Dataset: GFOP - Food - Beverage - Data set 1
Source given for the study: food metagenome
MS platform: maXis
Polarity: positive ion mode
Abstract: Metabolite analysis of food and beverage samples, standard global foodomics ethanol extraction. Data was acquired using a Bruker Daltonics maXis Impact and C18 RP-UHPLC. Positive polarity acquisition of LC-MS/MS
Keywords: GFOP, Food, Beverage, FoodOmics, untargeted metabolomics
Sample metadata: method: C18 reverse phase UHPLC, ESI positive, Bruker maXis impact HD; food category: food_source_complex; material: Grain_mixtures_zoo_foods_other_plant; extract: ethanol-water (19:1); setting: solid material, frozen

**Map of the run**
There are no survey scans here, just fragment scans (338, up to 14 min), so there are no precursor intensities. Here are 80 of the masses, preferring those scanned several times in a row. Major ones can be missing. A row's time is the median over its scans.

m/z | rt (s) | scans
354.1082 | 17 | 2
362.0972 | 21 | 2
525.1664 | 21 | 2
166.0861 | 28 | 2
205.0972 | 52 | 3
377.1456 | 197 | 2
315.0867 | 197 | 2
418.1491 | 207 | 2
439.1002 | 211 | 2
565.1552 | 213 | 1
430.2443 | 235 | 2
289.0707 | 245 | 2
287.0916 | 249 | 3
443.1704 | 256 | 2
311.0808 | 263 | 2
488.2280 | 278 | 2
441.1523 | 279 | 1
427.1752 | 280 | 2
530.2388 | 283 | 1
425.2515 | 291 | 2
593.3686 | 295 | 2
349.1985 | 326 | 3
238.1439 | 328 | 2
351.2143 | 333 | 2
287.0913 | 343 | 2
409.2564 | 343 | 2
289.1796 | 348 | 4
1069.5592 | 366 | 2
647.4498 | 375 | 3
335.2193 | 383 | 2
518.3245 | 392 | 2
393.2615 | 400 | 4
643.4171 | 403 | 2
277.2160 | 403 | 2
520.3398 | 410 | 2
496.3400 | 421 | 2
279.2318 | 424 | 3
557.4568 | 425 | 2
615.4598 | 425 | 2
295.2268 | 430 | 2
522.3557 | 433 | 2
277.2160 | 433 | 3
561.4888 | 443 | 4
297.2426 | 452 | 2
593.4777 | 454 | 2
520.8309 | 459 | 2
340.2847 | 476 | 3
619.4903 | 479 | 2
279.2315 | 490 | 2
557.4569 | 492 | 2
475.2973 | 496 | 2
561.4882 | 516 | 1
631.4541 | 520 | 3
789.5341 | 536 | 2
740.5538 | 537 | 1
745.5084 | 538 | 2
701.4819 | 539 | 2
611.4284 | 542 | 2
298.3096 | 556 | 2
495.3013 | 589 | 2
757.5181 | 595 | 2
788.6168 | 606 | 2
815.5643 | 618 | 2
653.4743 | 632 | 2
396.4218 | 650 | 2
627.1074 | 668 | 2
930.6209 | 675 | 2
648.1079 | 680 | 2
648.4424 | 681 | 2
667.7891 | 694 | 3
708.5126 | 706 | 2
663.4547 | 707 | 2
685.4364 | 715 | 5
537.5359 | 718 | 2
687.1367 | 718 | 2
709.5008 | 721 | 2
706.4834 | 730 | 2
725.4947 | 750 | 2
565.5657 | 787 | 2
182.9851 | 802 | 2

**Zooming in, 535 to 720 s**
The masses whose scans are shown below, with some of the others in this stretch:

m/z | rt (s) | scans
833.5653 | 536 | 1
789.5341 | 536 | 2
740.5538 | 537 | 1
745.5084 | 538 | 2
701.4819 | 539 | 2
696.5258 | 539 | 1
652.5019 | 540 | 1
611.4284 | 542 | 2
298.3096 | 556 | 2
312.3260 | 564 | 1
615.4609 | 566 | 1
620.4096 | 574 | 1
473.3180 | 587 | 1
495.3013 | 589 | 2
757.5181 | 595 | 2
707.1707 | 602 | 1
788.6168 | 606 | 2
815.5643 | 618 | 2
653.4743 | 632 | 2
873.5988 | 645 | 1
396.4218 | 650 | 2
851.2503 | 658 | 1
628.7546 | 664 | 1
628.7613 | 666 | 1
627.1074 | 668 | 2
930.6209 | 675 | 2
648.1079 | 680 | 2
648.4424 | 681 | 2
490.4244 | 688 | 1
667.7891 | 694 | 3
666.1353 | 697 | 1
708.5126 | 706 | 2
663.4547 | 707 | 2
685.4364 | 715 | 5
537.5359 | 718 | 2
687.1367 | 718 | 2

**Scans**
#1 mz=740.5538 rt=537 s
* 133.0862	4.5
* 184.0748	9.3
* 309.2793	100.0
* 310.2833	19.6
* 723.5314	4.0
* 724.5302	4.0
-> Ion C38H78NO12+, likely [M+NH4]+ of C38H74O12; structure open. Likely class: Fatty Acyls.
Assigned peaks:
  m/z 133.0862 C6H13O3+
  m/z 309.2793 C20H37O2+
Ranked candidates for C38H74O12 [M+NH4]+:
  CCCCCCCCC=CCCCCCCCC(=O)OCCOCCOCCOCCOCCOCCOCCOCCOCCOCCO (in silico), p=22%
  something else, p=78%

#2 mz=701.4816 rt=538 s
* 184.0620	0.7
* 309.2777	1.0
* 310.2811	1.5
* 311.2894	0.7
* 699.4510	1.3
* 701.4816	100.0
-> Ion formula probably C36H70NaO11+. This ion alone may not settle the call.

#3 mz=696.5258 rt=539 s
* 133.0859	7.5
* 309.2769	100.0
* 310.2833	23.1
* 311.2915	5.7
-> Ion formula probably C36H74NO11+. This scan alone may not settle the call.

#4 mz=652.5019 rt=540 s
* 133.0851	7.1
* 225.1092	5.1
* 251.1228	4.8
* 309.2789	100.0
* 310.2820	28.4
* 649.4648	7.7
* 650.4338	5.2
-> [M+NH4]+ of C34H66O10; a weak lead is CCCCCCCCC=CCCCCCCCC(=O)OCCOCCOCCOCCOCCOCCOCCOCCO or something close to it. Likely class: Fatty Acyls.
Assigned peaks:
  m/z 309.2789 C20H37O2+

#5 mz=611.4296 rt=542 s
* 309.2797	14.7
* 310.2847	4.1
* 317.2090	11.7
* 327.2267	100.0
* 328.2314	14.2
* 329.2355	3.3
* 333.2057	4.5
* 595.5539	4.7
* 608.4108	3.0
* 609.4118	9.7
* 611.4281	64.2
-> Ion formula probably C36H60NaO6+. This scan alone may not settle the call.

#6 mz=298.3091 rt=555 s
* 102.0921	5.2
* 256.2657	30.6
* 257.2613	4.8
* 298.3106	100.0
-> Composition C19H40NO+; not identified further. This scan alone may not settle the call.

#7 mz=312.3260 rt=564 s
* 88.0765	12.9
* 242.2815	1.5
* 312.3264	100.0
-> Ion C20H42NO+, likely [M+H]+ of C20H41NO; structure open.
Assigned peaks:
  m/z 88.0765 C4H10NO+
  m/z 312.3264 precursor
Ranked candidates for C20H41NO [M+H]+:
  N-hexadecylbutanamide, CCCCCCCCCCCCCCCCNC(=O)CCC, p=21%
  N-hexadecyl-2-methylpropanamide, CCCCCCCCCCCCCCCCNC(=O)C(C)C, p=3%
  something else, p=76%

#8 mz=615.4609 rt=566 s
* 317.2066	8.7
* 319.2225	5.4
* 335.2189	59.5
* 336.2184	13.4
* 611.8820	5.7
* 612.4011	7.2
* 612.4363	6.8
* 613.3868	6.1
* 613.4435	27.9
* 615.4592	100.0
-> Ion formula probably C36H64NaO6+. This scan alone may not settle the call.

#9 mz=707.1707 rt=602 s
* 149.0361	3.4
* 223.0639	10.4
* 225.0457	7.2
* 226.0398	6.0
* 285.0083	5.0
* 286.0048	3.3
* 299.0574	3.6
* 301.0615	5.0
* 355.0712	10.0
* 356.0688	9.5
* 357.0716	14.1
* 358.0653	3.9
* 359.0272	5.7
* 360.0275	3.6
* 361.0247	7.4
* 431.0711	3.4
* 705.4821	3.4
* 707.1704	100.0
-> Reads as siloxane background ion. This scan alone may not settle the call.

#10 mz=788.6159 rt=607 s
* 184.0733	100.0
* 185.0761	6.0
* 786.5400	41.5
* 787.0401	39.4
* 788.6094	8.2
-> Fragments are those of a phosphatidylcholine. Mass fits PC 36:1, C44H86NO8P, as [M+H]+.
Assigned peaks:
  m/z 184.0733 C5H15NO4P+
  m/z 788.6094 precursor

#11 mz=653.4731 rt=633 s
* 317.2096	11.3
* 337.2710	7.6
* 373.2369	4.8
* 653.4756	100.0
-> Ion formula probably C39H66NaO6+.
Assigned peaks:
  m/z 317.2096 C18H30NaO3+
  m/z 337.2710 C19H38NaO3+
  m/z 653.4756 precursor

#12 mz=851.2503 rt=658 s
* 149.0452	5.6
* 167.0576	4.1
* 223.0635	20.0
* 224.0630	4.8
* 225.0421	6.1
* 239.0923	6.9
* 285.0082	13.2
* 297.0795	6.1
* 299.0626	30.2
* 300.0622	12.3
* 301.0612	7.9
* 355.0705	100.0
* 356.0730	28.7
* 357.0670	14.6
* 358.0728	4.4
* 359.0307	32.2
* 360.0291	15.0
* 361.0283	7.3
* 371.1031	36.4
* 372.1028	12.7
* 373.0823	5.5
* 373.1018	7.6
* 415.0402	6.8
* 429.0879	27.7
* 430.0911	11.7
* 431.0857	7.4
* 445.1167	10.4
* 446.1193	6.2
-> Reads as siloxane background ion.

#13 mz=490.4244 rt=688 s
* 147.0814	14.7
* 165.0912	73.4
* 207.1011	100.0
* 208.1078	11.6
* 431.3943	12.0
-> [M+NH4]+ of C31H52O3: alpha-TOCHOPHERYL ACETATE, CC(=O)Oc1c(C)c(C)c2c(c1C)CCC(C)(CCCC(C)CCCC(C)CCCC(C)C)O2, or an isomer much like it. Likely class: Prenol lipids.
Assigned peaks:
  m/z 147.0814 C10H11O+
  m/z 165.0912 C10H13O2+
  m/z 207.1011 C12H15O3+
Ranked candidates for C31H52O3 [M+NH4]+:
  alpha-TOCHOPHERYL ACETATE, CC(=O)Oc1c(C)c(C)c2c(c1C)CCC(C)(CCCC(C)CCCC(C)CCCC(C)C)O2, p=38%
  C=C(CCCC(C)CCCC(C)CCCC(C)C)CCc1c(C)c(OC(C)=O)c(C)c(C)c1O, p=18%
  CCCCCCCCCCCCCCCCC1(C)CCc2c(C)c(OC(C)=O)c(C)c(C)c2O1, p=12%
  CC(=O)Oc1c(C)c(C)c2c(c1C)CCC(C)(CCCCC(C)CCCC(C)CCC(C)C)O2, p=11%
  CCC(C)CCCC(C)CCCC(C)CCC1(C)CCc2c(C)c(OC(C)=O)c(C)c(C)c2O1, p=4%
  something else, p=17%

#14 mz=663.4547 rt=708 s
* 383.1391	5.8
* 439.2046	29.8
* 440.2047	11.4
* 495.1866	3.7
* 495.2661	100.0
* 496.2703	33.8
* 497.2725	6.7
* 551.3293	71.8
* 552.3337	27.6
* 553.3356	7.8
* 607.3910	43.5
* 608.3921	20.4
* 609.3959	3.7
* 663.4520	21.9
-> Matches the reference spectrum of Tris(2,4-di-tert-butylphenyl)phosphate. Formula C42H63O4P, ion [M+H]+, structure CC(C)(C)c1ccc(OP(=O)(Oc2ccc(C(C)(C)C)cc2C(C)(C)C)Oc2ccc(C(C)(C)C)cc2C(C)(C)C)c(C(C)(C)C)c1. Class: Organic acids and derivatives / Organic phosphoric acids and derivatives.
Assigned peaks:
  m/z 439.2046 C26H32O4P+
  m/z 495.2661 C30H40O4P+
  m/z 551.3293 C34H48O4P+
  m/z 607.3910 C38H56O4P+ (C4H8 lost)
  m/z 663.4520 precursor

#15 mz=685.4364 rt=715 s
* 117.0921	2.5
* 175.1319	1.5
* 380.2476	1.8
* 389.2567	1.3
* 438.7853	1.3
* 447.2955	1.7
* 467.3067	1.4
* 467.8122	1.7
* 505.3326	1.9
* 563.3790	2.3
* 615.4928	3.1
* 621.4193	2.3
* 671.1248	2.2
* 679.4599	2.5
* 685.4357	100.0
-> Ion formula probably C42H63NaO4P+. This ion alone may not settle the call.

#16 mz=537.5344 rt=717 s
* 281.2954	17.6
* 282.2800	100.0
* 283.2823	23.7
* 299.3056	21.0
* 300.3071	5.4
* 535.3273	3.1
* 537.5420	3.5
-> [M+H]+ of C34H68N2O2; a weak lead is N-[2-(hexadecanoylamino)ethyl]hexadecanamide, CCCCCCCCCCCCCCCC(=O)NCCNC(=O)CCCCCCCCCCCCCCC or something close to it. Likely class: Fatty Acyls.
Assigned peaks:
  m/z 281.2954 C18H37N2+
  m/z 282.2800 C18H36NO+
  m/z 299.3056 C18H39N2O+
  m/z 537.5420 precursor

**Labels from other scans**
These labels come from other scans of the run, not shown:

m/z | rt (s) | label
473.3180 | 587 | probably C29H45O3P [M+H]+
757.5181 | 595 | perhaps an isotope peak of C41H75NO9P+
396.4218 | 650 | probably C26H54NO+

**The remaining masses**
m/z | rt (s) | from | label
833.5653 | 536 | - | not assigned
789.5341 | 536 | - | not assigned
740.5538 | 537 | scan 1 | probably C38H74O12 [M+NH4]+
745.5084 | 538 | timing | probably [M+Na]+ of the molecule that gives 740.5538 (C38H74O12)
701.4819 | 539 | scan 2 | tentatively C36H70NaO11+
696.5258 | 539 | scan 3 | tentatively C36H74NO11+
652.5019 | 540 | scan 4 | tentatively CCCCCCCCC=CCCCCCCCC(=O)OCCOCCOCCOCCOCCOCCOCCOCCO or an isomer, C34H66O10 [M+NH4]+, usually a lab contaminant
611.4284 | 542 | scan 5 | tentatively C36H60NaO6+
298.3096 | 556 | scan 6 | probably C19H40NO+
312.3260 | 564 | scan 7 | probably C20H41NO [M+H]+
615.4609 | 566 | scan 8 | tentatively C36H64NaO6+
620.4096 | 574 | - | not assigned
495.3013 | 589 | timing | probably [M+Na]+ of the molecule that gives 473.3180 (C29H45O3P)
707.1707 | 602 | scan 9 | probably a siloxane background ion
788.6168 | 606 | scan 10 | PC 36:1, C44H86NO8P [M+H]+
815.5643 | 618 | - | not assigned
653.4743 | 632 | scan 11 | tentatively C39H66NaO6+
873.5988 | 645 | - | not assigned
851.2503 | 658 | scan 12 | probably a siloxane background ion
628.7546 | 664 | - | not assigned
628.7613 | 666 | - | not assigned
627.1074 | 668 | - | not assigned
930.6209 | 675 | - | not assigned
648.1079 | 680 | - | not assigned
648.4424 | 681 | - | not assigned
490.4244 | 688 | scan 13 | alpha-TOCHOPHERYL ACETATE or an isomer, C31H52O3 [M+NH4]+
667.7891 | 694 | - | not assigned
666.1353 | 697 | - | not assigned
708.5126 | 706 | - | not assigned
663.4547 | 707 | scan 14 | putatively Tris(2,4-di-tert-butylphenyl)phosphate, C42H63O4P [M+H]+, usually a lab contaminant
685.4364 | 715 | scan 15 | tentatively C42H63NaO4P+
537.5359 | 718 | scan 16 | tentatively N-[2-(hexadecanoylamino)ethyl]hexadecanamide or an isomer, C34H68N2O2 [M+H]+, usually a lab contaminant
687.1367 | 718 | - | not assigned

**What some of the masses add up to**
- At 537 s, 2 masses probably come from one molecule, C38H74O12: 740.5538 [M+NH4]+ and 745.5084 [M+Na]+.
- At 587 s, 2 masses probably come from one molecule, C29H45O3P: 473.3180 [M+H]+ and 495.3013 [M+Na]+.